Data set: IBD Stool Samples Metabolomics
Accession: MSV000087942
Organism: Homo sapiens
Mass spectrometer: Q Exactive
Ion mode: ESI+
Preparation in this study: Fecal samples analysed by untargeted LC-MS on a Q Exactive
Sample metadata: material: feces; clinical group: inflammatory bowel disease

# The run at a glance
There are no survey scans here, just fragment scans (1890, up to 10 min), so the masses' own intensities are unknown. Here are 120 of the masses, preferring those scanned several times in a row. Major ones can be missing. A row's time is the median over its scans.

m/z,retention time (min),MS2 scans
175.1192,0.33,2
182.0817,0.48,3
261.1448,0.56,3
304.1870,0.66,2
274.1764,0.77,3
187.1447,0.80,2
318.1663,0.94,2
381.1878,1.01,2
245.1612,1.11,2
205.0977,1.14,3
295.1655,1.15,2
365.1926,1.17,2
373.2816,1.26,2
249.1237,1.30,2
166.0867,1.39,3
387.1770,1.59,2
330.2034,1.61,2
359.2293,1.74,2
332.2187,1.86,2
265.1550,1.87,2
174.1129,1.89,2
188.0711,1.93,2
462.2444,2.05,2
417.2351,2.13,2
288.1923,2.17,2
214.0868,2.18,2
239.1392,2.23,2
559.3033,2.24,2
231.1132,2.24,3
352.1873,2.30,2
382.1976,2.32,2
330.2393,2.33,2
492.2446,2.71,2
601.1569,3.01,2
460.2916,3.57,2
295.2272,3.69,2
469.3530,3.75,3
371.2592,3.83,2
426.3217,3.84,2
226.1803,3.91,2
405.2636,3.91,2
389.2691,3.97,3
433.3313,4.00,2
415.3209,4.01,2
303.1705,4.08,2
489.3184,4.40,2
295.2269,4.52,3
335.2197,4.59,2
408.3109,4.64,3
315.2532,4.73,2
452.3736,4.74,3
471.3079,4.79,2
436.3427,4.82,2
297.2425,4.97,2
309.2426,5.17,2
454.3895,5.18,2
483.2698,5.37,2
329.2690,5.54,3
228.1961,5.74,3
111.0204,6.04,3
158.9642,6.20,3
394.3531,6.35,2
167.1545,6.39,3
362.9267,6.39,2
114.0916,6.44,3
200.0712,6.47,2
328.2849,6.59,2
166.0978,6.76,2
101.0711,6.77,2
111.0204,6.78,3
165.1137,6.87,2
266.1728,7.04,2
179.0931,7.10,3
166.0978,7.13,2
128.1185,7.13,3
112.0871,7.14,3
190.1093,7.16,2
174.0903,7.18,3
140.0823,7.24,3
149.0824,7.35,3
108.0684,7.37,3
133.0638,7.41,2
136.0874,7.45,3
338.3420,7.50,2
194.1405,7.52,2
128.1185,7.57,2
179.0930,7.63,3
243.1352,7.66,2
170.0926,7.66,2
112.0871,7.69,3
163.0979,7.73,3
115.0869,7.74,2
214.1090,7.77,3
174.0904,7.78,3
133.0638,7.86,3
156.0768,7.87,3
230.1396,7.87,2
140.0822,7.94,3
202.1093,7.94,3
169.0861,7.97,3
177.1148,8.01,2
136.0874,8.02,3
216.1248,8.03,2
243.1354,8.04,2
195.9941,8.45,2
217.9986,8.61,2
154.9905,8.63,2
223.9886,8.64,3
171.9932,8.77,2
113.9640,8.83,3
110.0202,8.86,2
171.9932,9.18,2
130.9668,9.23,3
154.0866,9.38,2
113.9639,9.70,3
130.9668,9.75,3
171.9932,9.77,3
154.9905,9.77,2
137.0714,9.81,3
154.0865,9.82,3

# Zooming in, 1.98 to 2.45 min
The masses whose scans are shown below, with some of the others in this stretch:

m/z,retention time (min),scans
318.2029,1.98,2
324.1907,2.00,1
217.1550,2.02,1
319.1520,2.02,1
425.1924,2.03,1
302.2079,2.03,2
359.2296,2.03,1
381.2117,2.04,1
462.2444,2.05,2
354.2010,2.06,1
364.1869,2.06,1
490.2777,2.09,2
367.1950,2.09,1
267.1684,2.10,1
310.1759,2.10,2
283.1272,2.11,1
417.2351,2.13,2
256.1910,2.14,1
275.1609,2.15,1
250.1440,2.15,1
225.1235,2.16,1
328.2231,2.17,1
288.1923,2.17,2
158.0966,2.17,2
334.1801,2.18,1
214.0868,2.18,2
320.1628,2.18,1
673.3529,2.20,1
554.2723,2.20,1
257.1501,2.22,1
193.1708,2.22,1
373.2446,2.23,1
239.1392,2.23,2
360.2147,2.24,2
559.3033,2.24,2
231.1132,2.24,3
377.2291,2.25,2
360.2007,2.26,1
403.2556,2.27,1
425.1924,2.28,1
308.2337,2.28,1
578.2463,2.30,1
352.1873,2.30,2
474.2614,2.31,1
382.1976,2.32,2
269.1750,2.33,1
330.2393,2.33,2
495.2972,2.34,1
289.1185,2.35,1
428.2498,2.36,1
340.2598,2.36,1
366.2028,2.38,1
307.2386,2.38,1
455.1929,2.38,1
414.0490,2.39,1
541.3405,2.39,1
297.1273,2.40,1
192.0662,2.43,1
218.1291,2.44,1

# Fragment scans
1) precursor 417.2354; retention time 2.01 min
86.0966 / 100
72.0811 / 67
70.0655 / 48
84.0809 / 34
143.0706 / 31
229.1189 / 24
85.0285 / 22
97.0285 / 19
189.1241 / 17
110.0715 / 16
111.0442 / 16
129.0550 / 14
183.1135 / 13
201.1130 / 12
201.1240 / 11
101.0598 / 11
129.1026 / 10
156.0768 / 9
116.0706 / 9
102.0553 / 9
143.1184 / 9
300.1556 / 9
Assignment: Ion C18H33N4O7+, likely [M+H]+ of C18H32N4O7; structure open.
Fragment ions:
- 70.0655: C4H8N+
- 72.0811: C4H10N+
- 84.0809: C5H10N+
- 85.0285: C4H5O2+
- 86.0966: C5H12N+
- 97.0285: C5H5O2+
- 101.0598: C5H9O2+
- 102.0553: C4H8NO2+
- 110.0715: C5H8N3+
- 111.0442: C6H7O2+
- 116.0706: C5H10NO2+
- 129.0550: C6H9O3+
- 129.1026: C6H13N2O+
- 143.0706: C7H11O3+
- 143.1184: C7H15N2O+
- 156.0768: C6H10N3O2+
- 183.1135: C9H15N2O2+
- 189.1241: C8H17N2O3+
- 201.1240: C9H17N2O3+
- 229.1189: C10H17N2O4+
- 300.1556: C13H22N3O5+

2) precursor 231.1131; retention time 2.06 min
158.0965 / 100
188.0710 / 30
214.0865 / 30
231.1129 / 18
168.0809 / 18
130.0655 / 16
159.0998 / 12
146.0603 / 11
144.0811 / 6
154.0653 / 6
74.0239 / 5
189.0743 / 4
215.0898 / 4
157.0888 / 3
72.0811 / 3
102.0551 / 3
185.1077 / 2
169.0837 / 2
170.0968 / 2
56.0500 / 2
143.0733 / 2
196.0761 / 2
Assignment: [M+H]+ of Tetrahydroharman-3-carboxylic acid (C13H14N2O2); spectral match. CC1NC(C(=O)O)Cc2c1[nH]c1ccccc21.
Fragment ions:
- 56.0500: C3H6N+
- 74.0239: C2H4NO2+
- 102.0551: C4H8NO2+
- 130.0655: C9H8N+ indolylmethyl (quinolinium)
- 144.0811: C10H10N+
- 146.0603: C9H8NO+
- 154.0653: C11H8N+
- 158.0965: C11H12N+
- 168.0809: C12H10N+
- 170.0968: C12H12N+
- 185.1077: C12H13N2+
- 188.0710: C11H10NO2+
- 196.0761: C13H10NO+
- 214.0865: C13H12NO2+
- 231.1129: C13H15N2O2+ precursor

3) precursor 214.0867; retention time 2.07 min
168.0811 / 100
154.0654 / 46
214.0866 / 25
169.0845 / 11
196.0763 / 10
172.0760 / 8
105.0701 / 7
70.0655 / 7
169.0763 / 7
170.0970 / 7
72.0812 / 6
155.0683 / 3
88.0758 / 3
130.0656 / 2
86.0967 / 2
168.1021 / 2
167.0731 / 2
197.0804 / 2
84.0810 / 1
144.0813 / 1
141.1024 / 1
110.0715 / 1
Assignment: Appears at about the same time as scan 2, and together they fit one molecule, C13H14N2O2, as [M+H]+ there and [M+H-NH3]+ here. So this ion is probably C13H12NO2+.
Fragment ions:
- 105.0701: C8H9+
- 154.0654: C11H8N+
- 168.0811: C12H10N+
- 170.0970: C12H12N+
- 172.0760: C11H10NO+
- 196.0763: C13H10NO+
- 214.0866: C13H12NO2+ precursor

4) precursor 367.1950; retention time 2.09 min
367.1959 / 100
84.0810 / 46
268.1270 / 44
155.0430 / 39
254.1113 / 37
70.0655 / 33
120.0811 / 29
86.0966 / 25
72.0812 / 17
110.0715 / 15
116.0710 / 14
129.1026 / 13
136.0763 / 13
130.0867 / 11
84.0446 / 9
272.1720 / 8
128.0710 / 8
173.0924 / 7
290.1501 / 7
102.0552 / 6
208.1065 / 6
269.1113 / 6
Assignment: Ion C15H28N4NaO5+, likely [M+Na]+ of C15H28N4O5; structure open.
Fragment ions:
- 70.0655: C4H8N+
- 72.0812: C4H10N+
- 84.0446: C4H6NO+
- 84.0810: C5H10N+
- 86.0966: C5H12N+
- 102.0552: C4H8NO2+
- 110.0715: C5H8N3+
- 116.0710: C5H10NO2+
- 120.0811: C8H10N+
- 128.0710: C6H10NO2+
- 129.1026: C6H13N2O+
- 130.0867: C6H12NO2+
- 136.0763: C8H10NO+
- 155.0430: C4H8N2NaO3+
- 173.0924: C7H13N2O3+
- 208.1065: C8H15N3NaO2+
- 254.1113: C9H17N3NaO4+
- 268.1270: C10H19N3NaO4+
- 269.1113: C10H18N2NaO5+
- 290.1501: C15H20N3O3+
- 367.1959: C15H28N4NaO5+ precursor

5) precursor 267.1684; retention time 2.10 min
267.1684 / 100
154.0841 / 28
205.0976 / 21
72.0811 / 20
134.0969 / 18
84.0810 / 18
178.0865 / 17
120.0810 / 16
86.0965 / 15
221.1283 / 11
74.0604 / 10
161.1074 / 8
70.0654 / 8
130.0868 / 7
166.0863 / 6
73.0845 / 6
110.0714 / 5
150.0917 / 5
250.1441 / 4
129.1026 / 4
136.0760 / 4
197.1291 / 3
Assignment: Composition C12H24N2NaO3+; not identified further.
Ranked candidates for C12H24N2O3 [M+Na]+:
- Leucylleucine, CC(C)CC(N)C(=O)NC(CC(C)C)C(=O)O: 0.09
- H-Ile-Leu-OH, CCC(C)C(N)C(=O)NC(CC(C)C)C(=O)O: 0.06
- Isoleucylisoleucine, CCC(C)C(N)C(=O)NC(C(=O)O)C(C)CC: 0.05
- none of these: 0.80
Fragment ions:
- 70.0654: C4H8N+
- 72.0811: C4H10N+
- 74.0604: C3H8NO+
- 84.0810: C5H10N+
- 86.0965: C5H12N+
- 120.0810: C8H10N+
- 129.1026: C6H13N2O+
- 130.0868: C6H12NO2+
- 134.0969: C9H12N+
- 136.0760: C8H10NO+
- 150.0917: C9H12NO+
- 154.0841: C6H13NNaO2+
- 161.1074: C10H13N2+
- 166.0863: C9H12NO2+
- 197.1291: C10H17N2O2+
- 267.1684: C12H24N2NaO3+ precursor

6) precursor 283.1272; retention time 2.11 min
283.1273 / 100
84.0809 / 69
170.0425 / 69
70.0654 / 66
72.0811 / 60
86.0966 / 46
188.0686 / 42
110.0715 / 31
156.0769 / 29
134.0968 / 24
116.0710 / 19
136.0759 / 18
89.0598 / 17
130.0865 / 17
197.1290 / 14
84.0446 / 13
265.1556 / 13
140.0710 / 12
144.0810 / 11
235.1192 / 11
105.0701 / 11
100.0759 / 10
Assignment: Best ion formula, uncertain: C11H20N2NaO5+. The call may need more than this one scan.
Fragment ions:
- 70.0654: C4H8N+
- 72.0811: C4H10N+
- 84.0446: C4H6NO+
- 84.0809: C5H10N+
- 86.0966: C5H12N+
- 89.0598: C4H9O2+
- 100.0759: C5H10NO+
- 105.0701: C8H9+
- 116.0710: C5H10NO2+
- 130.0865: C6H12NO2+
- 134.0968: C9H12N+
- 136.0759: C8H10NO+
- 140.0710: C7H10NO2+
- 144.0810: C10H10N+
- 170.0425: C5H9NNaO4+
- 197.1290: C10H17N2O2+
- 283.1273: C11H20N2NaO5+ precursor

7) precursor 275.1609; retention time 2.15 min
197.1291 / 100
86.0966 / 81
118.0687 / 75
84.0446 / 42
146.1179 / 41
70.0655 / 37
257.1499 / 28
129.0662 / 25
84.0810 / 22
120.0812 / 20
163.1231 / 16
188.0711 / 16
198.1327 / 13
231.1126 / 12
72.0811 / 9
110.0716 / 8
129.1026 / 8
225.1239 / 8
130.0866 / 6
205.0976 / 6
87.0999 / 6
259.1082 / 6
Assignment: Ion C12H23N2O5+, likely [M+H]+ of C12H22N2O5; structure open.
Ranked candidates for C12H22N2O5 [M+H]+:
- COC(=O)C(CC(C)C)NC(=O)C(N)CCC(=O)O (in silico): 0.18
- none of these: 0.82
Fragment ions:
- 70.0655: C4H8N+
- 72.0811: C4H10N+
- 84.0446: C4H6NO+
- 84.0810: C5H10N+
- 86.0966: C5H12N+
- 120.0812: C8H10N+
- 129.0662: C5H9N2O2+
- 129.1026: C6H13N2O+
- 130.0866: C6H12NO2+
- 146.1179: C7H16NO2+
- 163.1231: C10H15N2+
- 197.1291: C10H17N2O2+
- 205.0976: C11H13N2O2+
- 225.1239: C11H17N2O3+
- 257.1499: C12H21N2O4+

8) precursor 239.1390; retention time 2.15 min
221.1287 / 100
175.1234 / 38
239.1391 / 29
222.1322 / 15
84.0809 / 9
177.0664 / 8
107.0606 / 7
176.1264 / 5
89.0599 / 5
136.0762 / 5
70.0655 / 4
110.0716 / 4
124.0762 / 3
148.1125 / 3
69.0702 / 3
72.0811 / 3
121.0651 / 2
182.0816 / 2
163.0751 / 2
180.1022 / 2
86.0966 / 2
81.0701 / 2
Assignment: Ion C12H19N2O3+, likely [M+H]+ of C12H18N2O3; structure open.
Fragment ions:
- 70.0655: C4H8N+
- 84.0809: C5H10N+
- 107.0606: C6H7N2+
- 136.0762: C8H10NO+
- 175.1234: C11H15N2+
- 177.0664: C9H9N2O2+
- 221.1287: C12H17N2O2+
- 239.1391: C12H19N2O3+ precursor

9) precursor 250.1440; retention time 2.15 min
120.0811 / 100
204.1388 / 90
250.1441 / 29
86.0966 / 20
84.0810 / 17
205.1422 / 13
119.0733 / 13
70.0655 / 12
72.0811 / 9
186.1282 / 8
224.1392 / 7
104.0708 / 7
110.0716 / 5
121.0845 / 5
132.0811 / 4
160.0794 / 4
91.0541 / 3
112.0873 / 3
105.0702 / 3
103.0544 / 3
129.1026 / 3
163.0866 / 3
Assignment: Composition C14H20NO3+; not identified further.
Fragment ions:
- 70.0655: C4H8N+
- 72.0811: C4H10N+
- 84.0810: C5H10N+
- 86.0966: C5H12N+
- 104.0708: C4H10NO2+
- 119.0733: C8H9N+•
- 120.0811: C8H10N+
- 186.1282: C13H16N+
- 204.1388: C13H18NO+
- 250.1441: C14H20NO3+ precursor

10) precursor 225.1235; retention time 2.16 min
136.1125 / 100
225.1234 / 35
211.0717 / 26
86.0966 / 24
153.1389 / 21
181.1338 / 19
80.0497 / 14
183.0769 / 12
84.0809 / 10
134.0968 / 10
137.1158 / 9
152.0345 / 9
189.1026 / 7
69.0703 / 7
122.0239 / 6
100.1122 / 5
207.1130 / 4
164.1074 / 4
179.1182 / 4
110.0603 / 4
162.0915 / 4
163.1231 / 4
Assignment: Composition C11H17N2O3+; not identified further.
Fragment ions:
- 69.0703: C5H9+
- 80.0497: C5H6N+
- 84.0809: C5H10N+
- 86.0966: C5H12N+
- 100.1122: C6H14N+
- 122.0239: C6H4NO2+
- 134.0968: C9H12N+
- 136.1125: C9H14N+
- 152.0345: C7H6NO3+
- 153.1389: C9H17N2+
- 164.1074: C10H14NO+
- 179.1182: C10H15N2O+
- 181.1338: C10H17N2O+
- 183.0769: C8H11N2O3+
- 189.1026: C11H13N2O+
- 207.1130: C11H15N2O2+
- 225.1234: C11H17N2O3+ precursor

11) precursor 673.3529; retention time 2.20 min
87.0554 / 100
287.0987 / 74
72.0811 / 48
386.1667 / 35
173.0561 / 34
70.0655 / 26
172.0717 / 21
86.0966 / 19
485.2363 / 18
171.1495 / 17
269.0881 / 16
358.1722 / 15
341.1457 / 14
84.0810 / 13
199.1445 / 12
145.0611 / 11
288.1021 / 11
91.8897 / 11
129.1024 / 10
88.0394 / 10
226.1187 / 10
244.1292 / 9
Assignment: Ion C28H49N8O11+, likely [M+H]+ of C28H48N8O11; structure open. Class: Carboxylic acids and derivatives.
Fragment ions:
- 70.0655: C4H8N+
- 72.0811: C4H10N+
- 84.0810: C5H10N+
- 86.0966: C5H12N+
- 87.0554: C3H7N2O+
- 88.0394: C3H6NO2+
- 129.1024: C6H13N2O+
- 145.0611: C5H9N2O3+
- 171.1495: C9H19N2O+
- 172.0717: C6H10N3O3+
- 173.0561: C6H9N2O4+
- 199.1445: C10H19N2O2+
- 226.1187: C10H16N3O3+
- 244.1292: C10H18N3O4+
- 485.2363: C20H33N6O8+

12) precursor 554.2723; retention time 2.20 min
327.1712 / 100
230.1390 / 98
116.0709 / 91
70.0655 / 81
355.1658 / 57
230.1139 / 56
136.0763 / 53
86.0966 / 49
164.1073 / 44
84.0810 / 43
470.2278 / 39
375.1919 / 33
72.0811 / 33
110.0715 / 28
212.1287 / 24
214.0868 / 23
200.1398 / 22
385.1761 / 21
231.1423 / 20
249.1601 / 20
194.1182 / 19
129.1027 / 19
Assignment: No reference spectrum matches. Formula: undetermined. Fragments with one fitting formula: 164.1073 C10H14NO+, 136.0763 C8H10NO+, 129.1027 C6H13N2O+, 116.0709 C5H10NO2+, 110.0715 C5H8N3+, 86.0966 C5H12N+, 84.0810 C5H10N+, 72.0811 C4H10N+, 70.0655 C4H8N+. Possible markers: 136.0763 (tyrosine immonium), 110.0715 (histidine immonium), 86.0966 (leucine or isoleucine immonium).

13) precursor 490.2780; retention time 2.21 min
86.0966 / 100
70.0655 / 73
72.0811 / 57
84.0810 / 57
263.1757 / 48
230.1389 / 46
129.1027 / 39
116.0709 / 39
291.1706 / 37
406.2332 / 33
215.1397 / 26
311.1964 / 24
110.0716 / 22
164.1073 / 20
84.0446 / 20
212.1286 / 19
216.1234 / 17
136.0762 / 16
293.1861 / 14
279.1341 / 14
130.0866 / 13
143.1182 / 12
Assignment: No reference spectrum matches. Formula: undetermined. Fragments with one fitting formula: 164.1073 C10H14NO+, 143.1182 C7H15N2O+, 136.0762 C8H10NO+, 130.0866 C6H12NO2+, 129.1027 C6H13N2O+, 116.0709 C5H10NO2+, 110.0716 C5H8N3+, 86.0966 C5H12N+, 84.0810 C5H10N+, 84.0446 C4H6NO+, 72.0811 C4H10N+, 70.0655 C4H8N+. Possible markers: 136.0762 (tyrosine immonium), 110.0716 (histidine immonium), 86.0966 (leucine or isoleucine immonium).

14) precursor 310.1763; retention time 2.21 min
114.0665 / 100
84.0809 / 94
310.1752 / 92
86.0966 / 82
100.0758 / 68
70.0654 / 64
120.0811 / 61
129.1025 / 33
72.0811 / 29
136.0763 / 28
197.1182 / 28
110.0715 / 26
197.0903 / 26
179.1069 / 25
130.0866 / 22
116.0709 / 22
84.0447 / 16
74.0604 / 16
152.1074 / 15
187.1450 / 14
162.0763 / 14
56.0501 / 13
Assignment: C15H24N3O4+ fits the precursor's mass; [M+H]+ of C15H23N3O4. Structure not assigned.
Fragment ions:
- 56.0501: C3H6N+
- 70.0654: C4H8N+
- 72.0811: C4H10N+
- 74.0604: C3H8NO+
- 84.0447: C4H6NO+
- 84.0809: C5H10N+
- 86.0966: C5H12N+
- 100.0758: C5H10NO+
- 110.0715: C5H8N3+
- 114.0665: C4H8N3O+
- 120.0811: C8H10N+
- 129.1025: C6H13N2O+
- 130.0866: C6H12NO2+
- 136.0763: C8H10NO+
- 152.1074: C9H14NO+
- 162.0763: C6H12NO4+
- 179.1069: C11H15O2+
- 187.1450: C9H19N2O2+
- 197.1182: C11H17O3+
- 310.1752: C15H24N3O4+ precursor

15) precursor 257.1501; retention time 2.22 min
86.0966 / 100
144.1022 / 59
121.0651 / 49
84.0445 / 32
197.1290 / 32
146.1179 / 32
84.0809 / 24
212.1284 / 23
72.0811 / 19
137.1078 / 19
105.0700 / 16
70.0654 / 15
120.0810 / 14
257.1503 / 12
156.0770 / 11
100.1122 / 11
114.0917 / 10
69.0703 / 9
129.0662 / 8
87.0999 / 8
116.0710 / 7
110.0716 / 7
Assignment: Appears at about the same time as scan 7, and the two masses fit one molecule, C12H22N2O5, as [M+H]+ there and [M+H-H2O]+ here. So this ion is probably C12H21N2O4+.
Fragment ions:
- 69.0703: C5H9+
- 70.0654: C4H8N+
- 72.0811: C4H10N+
- 84.0445: C4H6NO+
- 84.0809: C5H10N+
- 86.0966: C5H12N+
- 100.1122: C6H14N+
- 105.0700: C8H9+
- 114.0917: C6H12NO+
- 116.0710: C5H10NO2+
- 120.0810: C8H10N+
- 121.0651: C8H9O+
- 129.0662: C5H9N2O2+
- 137.1078: C8H13N2+
- 144.1022: C7H14NO2+
- 146.1179: C7H16NO2+
- 197.1290: C10H17N2O2+
- 212.1284: C11H18NO3+
- 257.1503: C12H21N2O4+ precursor

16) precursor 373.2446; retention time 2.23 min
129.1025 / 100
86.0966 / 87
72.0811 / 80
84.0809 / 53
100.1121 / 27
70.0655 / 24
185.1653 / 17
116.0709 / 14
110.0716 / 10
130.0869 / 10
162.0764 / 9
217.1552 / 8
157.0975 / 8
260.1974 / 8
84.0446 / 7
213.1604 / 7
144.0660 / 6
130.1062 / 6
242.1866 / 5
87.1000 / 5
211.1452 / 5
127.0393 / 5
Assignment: Ion C17H33N4O5+, likely [M+H]+ of C17H32N4O5; structure open.
Fragment ions:
- 70.0655: C4H8N+
- 72.0811: C4H10N+
- 84.0446: C4H6NO+
- 84.0809: C5H10N+
- 86.0966: C5H12N+
- 100.1121: C6H14N+
- 110.0716: C5H8N3+
- 116.0709: C5H10NO2+
- 127.0393: C6H7O3+
- 129.1025: C6H13N2O+
- 130.0869: C6H12NO2+
- 144.0660: C6H10NO3+
- 157.0975: C7H13N2O2+
- 162.0764: C6H12NO4+
- 185.1653: C10H21N2O+
- 211.1452: C11H19N2O2+
- 213.1604: C11H21N2O2+
- 217.1552: C10H21N2O3+
- 242.1866: C12H24N3O2+
- 260.1974: C12H26N3O3+

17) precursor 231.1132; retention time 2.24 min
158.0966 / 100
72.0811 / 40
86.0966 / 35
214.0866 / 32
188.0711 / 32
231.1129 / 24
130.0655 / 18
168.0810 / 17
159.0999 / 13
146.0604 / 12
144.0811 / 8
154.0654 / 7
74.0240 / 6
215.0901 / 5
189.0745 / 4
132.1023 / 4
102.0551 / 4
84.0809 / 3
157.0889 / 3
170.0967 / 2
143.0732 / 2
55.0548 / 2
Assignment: [M+H]+ of C13H14N2O2. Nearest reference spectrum Tetrahydroharman-3-carboxylic acid, CC1NC(C(=O)O)Cc2c1[nH]c1ccccc21; the fit is partial, so an isomer is as likely. Belongs to Alkaloids and derivatives / Harmala alkaloids.
Fragment ions:
- 74.0240: C2H4NO2+
- 102.0551: C4H8NO2+
- 130.0655: C9H8N+
- 144.0811: C10H10N+
- 146.0604: C9H8NO+
- 154.0654: C11H8N+
- 158.0966: C11H12N+
- 168.0810: C12H10N+
- 170.0967: C12H12N+
- 188.0711: C11H10NO2+
- 214.0866: C13H12NO2+
- 231.1129: C13H15N2O2+ precursor

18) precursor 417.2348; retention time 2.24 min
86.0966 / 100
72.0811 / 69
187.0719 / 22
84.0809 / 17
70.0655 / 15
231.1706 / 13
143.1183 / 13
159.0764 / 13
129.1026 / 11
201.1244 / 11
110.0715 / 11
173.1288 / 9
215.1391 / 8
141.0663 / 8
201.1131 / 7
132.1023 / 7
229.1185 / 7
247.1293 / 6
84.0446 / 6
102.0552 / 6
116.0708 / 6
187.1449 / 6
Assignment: Ion C18H33N4O7+, likely [M+H]+ of C18H32N4O7; structure open.
Fragment ions:
- 70.0655: C4H8N+
- 72.0811: C4H10N+
- 84.0446: C4H6NO+
- 84.0809: C5H10N+
- 86.0966: C5H12N+
- 102.0552: C4H8NO2+
- 110.0715: C5H8N3+
- 116.0708: C5H10NO2+
- 129.1026: C6H13N2O+
- 132.1023: C6H14NO2+
- 141.0663: C6H9N2O2+
- 143.1183: C7H15N2O+
- 159.0764: C6H11N2O3+
- 173.1288: C8H17N2O2+
- 187.0719: C7H11N2O4+
- 187.1449: C9H19N2O2+
- 201.1244: C9H17N2O3+
- 215.1391: C10H19N2O3+
- 229.1185: C10H17N2O4+
- 231.1706: C11H23N2O3+
- 247.1293: C10H19N2O5+

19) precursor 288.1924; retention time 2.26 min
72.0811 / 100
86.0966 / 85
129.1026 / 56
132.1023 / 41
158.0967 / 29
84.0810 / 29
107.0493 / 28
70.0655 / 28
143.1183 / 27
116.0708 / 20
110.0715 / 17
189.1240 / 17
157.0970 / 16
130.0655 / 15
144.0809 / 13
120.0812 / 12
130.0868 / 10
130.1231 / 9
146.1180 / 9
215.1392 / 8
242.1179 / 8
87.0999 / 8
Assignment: Ion C13H26N3O4+, likely [M+H]+ of C13H25N3O4; structure open.
Ranked candidates for C13H25N3O4 [M+H]+:
- Gly-Ile-Val, CCC(C)C(NC(=O)CN)C(=O)NC(C(=O)O)C(C)C: 0.07
- Gly-Val-Ile, CCC(C)C(NC(=O)C(NC(=O)CN)C(C)C)C(=O)O: 0.06
- none of these: 0.87
Fragment ions:
- 70.0655: C4H8N+
- 72.0811: C4H10N+
- 84.0810: C5H10N+
- 86.0966: C5H12N+
- 107.0493: C7H7O+
- 110.0715: C5H8N3+
- 116.0708: C5H10NO2+
- 120.0812: C8H10N+
- 129.1026: C6H13N2O+
- 130.0655: C9H8N+
- 130.0868: C6H12NO2+
- 130.1231: C7H16NO+
- 132.1023: C6H14NO2+
- 143.1183: C7H15N2O+
- 144.0809: C10H10N+
- 146.1180: C7H16NO2+
- 157.0970: C7H13N2O2+
- 158.0967: C11H12N+
- 189.1240: C8H17N2O3+
- 215.1392: C10H19N2O3+

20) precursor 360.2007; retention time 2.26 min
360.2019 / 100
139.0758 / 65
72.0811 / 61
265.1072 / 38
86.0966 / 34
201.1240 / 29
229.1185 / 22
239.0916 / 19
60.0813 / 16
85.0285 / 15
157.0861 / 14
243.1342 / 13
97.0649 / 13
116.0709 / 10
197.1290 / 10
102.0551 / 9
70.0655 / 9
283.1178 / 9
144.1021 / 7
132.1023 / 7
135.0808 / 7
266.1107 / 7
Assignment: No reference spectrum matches. Candidate ion formulas, none certain: C17H30NO7+, score 0.09. Fragments with one fitting formula: 157.0861 C8H13O3+, 144.1021 C7H14NO2+, 139.0758 C8H11O2+, 135.0808 C9H11O+, 132.1023 C6H14NO2+, 116.0709 C5H10NO2+, 102.0551 C4H8NO2+, 97.0649 C6H9O+, 86.0966 C5H12N+, 85.0285 C4H5O2+, 72.0811 C4H10N+, 70.0655 C4H8N+, 60.0813 C3H10N+. Possible markers: 86.0966 (leucine or isoleucine immonium), 85.0285 (the acylcarnitine marker).

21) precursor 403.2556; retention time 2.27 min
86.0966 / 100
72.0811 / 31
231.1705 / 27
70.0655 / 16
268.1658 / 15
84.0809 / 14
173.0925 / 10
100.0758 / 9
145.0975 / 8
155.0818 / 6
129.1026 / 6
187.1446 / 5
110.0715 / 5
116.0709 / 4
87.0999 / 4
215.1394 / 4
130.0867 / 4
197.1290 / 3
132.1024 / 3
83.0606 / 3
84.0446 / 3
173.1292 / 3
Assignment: Ion C18H35N4O6+, likely [M+H]+ of C18H34N4O6; structure open.
Fragment ions:
- 70.0655: C4H8N+
- 72.0811: C4H10N+
- 84.0809: C5H10N+
- 86.0966: C5H12N+
- 100.0758: C5H10NO+
- 110.0715: C5H8N3+
- 116.0709: C5H10NO2+
- 129.1026: C6H13N2O+
- 145.0975: C6H13N2O2+
- 155.0818: C7H11N2O2+
- 173.0925: C7H13N2O3+
- 187.1446: C9H19N2O2+
- 231.1705: C11H23N2O3+
- 268.1658: C13H22N3O3+

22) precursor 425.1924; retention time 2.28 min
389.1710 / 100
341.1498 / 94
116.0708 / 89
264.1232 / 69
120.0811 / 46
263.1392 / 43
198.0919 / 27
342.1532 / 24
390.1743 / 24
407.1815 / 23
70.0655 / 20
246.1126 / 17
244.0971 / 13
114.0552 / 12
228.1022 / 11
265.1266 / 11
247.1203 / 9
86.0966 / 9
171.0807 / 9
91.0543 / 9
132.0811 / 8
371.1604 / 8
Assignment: Ion C20H29N2O8+, likely [M+H]+ of C20H28N2O8; structure open. Class: Carboxylic acids and derivatives.
Ranked candidates for C20H28N2O8 [M+H]+:
- O=C(CNC(Cc1ccccc1)C(=O)N1CCCC1C(=O)O)C(O)C(O)C(O)CO (in silico): 0.13
- O=C(O)C1CCCN1C(=O)C(Cc1ccccc1)NCC1(O)OC(CO)C(O)C1O (in silico): 0.04
- none of these: 0.83
Fragment ions:
- 70.0655: C4H8N+
- 86.0966: C5H12N+
- 91.0543: C7H7+
- 114.0552: C5H8NO2+
- 116.0708: C5H10NO2+
- 120.0811: C8H10N+
- 132.0811: C9H10N+
- 171.0807: C12H11O+
- 198.0919: C13H12NO+
- 228.1022: C14H14NO2+
- 244.0971: C14H14NO3+
- 246.1126: C14H16NO3+
- 263.1392: C14H19N2O3+
- 264.1232: C14H18NO4+
- 341.1498: C19H21N2O4+
- 371.1604: C20H23N2O5+
- 389.1710: C20H25N2O6+
- 407.1815: C20H27N2O7+

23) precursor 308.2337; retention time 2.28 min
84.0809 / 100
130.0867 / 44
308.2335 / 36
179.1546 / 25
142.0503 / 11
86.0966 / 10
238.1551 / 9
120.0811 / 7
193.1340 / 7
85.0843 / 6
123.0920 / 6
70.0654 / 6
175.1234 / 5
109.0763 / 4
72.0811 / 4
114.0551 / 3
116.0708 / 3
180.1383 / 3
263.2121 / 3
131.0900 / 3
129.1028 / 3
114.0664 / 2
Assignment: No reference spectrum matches. Candidate ion formulas, none certain: C17H30N3O2+, score 0.47. Fragments with one fitting formula: 130.0867 C6H12NO2+, 123.0920 C7H11N2+, 120.0811 C8H10N+, 86.0966 C5H12N+, 84.0809 C5H10N+, 70.0654 C4H8N+. Possible markers: 84.0809 (lysine or pipecolate immonium).

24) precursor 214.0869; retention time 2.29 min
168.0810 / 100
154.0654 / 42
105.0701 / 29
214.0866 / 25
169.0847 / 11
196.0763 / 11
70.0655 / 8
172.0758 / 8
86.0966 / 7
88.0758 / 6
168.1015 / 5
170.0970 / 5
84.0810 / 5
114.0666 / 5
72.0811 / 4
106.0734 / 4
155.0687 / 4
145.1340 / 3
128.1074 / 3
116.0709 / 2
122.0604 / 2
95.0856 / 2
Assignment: This mass peaks at the same time as that of scan 2, and together they fit one molecule, C13H14N2O2, as [M+H]+ there and [M+H-NH3]+ here. So this ion is probably C13H12NO2+.
Fragment ions:
- 105.0701: C8H9+
- 154.0654: C11H8N+
- 168.0810: C12H10N+
- 170.0970: C12H12N+
- 172.0758: C11H10NO+
- 196.0763: C13H10NO+
- 214.0866: C13H12NO2+ precursor

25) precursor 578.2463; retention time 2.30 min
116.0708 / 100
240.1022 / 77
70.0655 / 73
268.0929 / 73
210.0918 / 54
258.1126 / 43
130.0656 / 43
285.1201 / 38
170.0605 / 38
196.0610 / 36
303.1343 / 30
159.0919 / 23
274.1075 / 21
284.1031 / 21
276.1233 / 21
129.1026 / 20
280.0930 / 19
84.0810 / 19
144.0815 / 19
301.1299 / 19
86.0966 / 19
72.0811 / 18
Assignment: Best ion formula, uncertain: C26H36N5O10+.
Fragment ions:
- 70.0655: C4H8N+
- 72.0811: C4H10N+
- 84.0810: C5H10N+
- 86.0966: C5H12N+
- 116.0708: C5H10NO2+
- 129.1026: C6H13N2O+
- 130.0656: C9H8N+
- 144.0815: C10H10N+
- 159.0919: C10H11N2+
- 170.0605: C11H8NO+
- 196.0610: C9H10NO4+
- 210.0918: C14H12NO+
- 240.1022: C15H14NO2+
- 258.1126: C15H16NO3+
- 268.0929: C11H14N3O5+
- 274.1075: C15H16NO4+
- 276.1233: C15H18NO4+
- 280.0930: C12H14N3O5+
- 284.1031: C15H14N3O3+
- 285.1201: C11H17N4O5+
- 303.1343: C16H19N2O4+

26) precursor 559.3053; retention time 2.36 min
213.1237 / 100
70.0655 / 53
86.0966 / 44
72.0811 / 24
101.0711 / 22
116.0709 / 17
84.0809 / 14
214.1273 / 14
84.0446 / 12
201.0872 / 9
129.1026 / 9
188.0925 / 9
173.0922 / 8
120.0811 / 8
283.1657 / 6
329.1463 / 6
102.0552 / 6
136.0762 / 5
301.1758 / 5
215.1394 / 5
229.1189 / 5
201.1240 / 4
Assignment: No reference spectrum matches. Formula: undetermined. Fragments with one fitting formula: 173.0922 C7H13N2O3+, 136.0762 C8H10NO+, 129.1026 C6H13N2O+, 120.0811 C8H10N+, 116.0709 C5H10NO2+, 102.0552 C4H8NO2+, 101.0711 C4H9N2O+, 86.0966 C5H12N+, 84.0809 C5H10N+, 84.0446 C4H6NO+, 72.0811 C4H10N+, 70.0655 C4H8N+. Possible markers: 86.0966 (leucine or isoleucine immonium), 70.0655 (proline immonium).

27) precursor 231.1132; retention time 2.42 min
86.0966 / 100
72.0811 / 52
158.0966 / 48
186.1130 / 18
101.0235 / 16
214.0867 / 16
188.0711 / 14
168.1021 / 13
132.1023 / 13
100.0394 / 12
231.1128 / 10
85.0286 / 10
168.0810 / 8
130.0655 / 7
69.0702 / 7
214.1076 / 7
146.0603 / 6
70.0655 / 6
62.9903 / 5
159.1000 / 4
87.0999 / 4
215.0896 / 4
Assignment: Composition C13H15N2O2+; not identified further.

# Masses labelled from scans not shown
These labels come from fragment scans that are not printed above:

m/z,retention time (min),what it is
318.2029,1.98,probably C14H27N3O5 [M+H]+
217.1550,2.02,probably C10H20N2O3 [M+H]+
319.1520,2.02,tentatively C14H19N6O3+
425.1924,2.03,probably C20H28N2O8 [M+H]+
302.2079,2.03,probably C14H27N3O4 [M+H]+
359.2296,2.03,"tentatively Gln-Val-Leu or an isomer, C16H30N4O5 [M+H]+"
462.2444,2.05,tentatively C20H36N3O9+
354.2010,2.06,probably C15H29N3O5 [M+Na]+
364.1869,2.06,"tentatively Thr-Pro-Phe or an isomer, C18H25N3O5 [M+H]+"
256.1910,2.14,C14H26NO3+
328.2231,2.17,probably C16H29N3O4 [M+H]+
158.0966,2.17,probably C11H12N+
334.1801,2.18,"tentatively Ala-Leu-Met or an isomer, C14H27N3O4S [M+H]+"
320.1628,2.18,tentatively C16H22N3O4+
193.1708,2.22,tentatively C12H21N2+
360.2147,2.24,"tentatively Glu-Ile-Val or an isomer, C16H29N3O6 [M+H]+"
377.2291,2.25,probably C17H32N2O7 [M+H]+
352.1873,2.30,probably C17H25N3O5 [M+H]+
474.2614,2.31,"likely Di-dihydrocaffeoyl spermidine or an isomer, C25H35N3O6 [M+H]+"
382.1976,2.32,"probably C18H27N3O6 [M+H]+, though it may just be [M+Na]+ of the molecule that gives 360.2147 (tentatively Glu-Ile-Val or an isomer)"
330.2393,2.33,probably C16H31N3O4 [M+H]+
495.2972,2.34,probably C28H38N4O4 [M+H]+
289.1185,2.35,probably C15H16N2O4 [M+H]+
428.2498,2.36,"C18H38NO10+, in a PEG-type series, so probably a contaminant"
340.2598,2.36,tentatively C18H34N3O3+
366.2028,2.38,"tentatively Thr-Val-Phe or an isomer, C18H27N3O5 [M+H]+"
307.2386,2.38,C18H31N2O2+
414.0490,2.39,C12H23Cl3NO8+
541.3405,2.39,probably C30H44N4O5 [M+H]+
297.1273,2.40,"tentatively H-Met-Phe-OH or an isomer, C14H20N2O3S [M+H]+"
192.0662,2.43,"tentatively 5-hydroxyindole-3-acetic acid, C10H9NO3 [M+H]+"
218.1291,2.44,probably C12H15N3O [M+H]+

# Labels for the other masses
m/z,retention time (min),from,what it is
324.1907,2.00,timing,probably [M+Na]+ of the molecule that gives 302.2079 (C14H27N3O4)
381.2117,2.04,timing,probably [M+Na]+ of the molecule that gives 359.2296 (tentatively Gln-Val-Leu or an isomer)
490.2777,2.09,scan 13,no label
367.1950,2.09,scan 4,probably C15H28N4O5 [M+Na]+
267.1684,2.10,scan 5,C12H24N2NaO3+
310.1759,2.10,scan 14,probably C15H23N3O4 [M+H]+
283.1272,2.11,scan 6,tentatively C11H20N2NaO5+
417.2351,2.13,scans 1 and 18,probably C18H32N4O7 [M+H]+
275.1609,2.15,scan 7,probably C12H22N2O5 [M+H]+
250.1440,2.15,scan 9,C14H20NO3+
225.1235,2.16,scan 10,C11H17N2O3+
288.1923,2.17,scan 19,probably C13H25N3O4 [M+H]+
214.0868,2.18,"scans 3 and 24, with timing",probably [M+H-NH3]+ of the molecule that gives 231.1132 (putatively Tetrahydroharman-3-carboxylic acid)
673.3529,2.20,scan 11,probably C28H48N8O11 [M+H]+
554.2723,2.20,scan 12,no label
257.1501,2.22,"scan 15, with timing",probably [M+H-H2O]+ of the molecule that gives 275.1609 (C12H22N2O5)
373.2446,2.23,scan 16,probably C17H32N4O5 [M+H]+
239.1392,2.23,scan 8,probably C12H18N2O3 [M+H]+
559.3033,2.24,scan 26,no label
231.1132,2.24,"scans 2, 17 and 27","putatively Tetrahydroharman-3-carboxylic acid, C13H14N2O2 [M+H]+"
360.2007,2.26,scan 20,no label
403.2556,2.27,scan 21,probably C18H34N4O6 [M+H]+
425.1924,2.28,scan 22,probably C20H28N2O8 [M+H]+
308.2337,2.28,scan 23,no label
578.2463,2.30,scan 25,tentatively C26H36N5O10+
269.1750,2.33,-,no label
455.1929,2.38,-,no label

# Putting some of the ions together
- At 2.03 min, 2 masses probably come from one molecule, C14H27N3O4: 302.2079 [M+H]+ and 324.1907 [M+Na]+.
- At 2.03 min, 2 masses probably come from one molecule, tentatively Gln-Val-Leu or an isomer (C16H30N4O5): 359.2296 [M+H]+ and 381.2117 [M+Na]+.
- At 2.15 min, 2 masses probably come from one molecule, C12H22N2O5: 275.1609 [M+H]+ and 257.1501 [M+H-H2O]+.
- At 2.24 min, 2 masses probably come from one molecule, putatively Tetrahydroharman-3-carboxylic acid (C13H14N2O2): 231.1132 [M+H]+ and 214.0868 [M+H-NH3]+.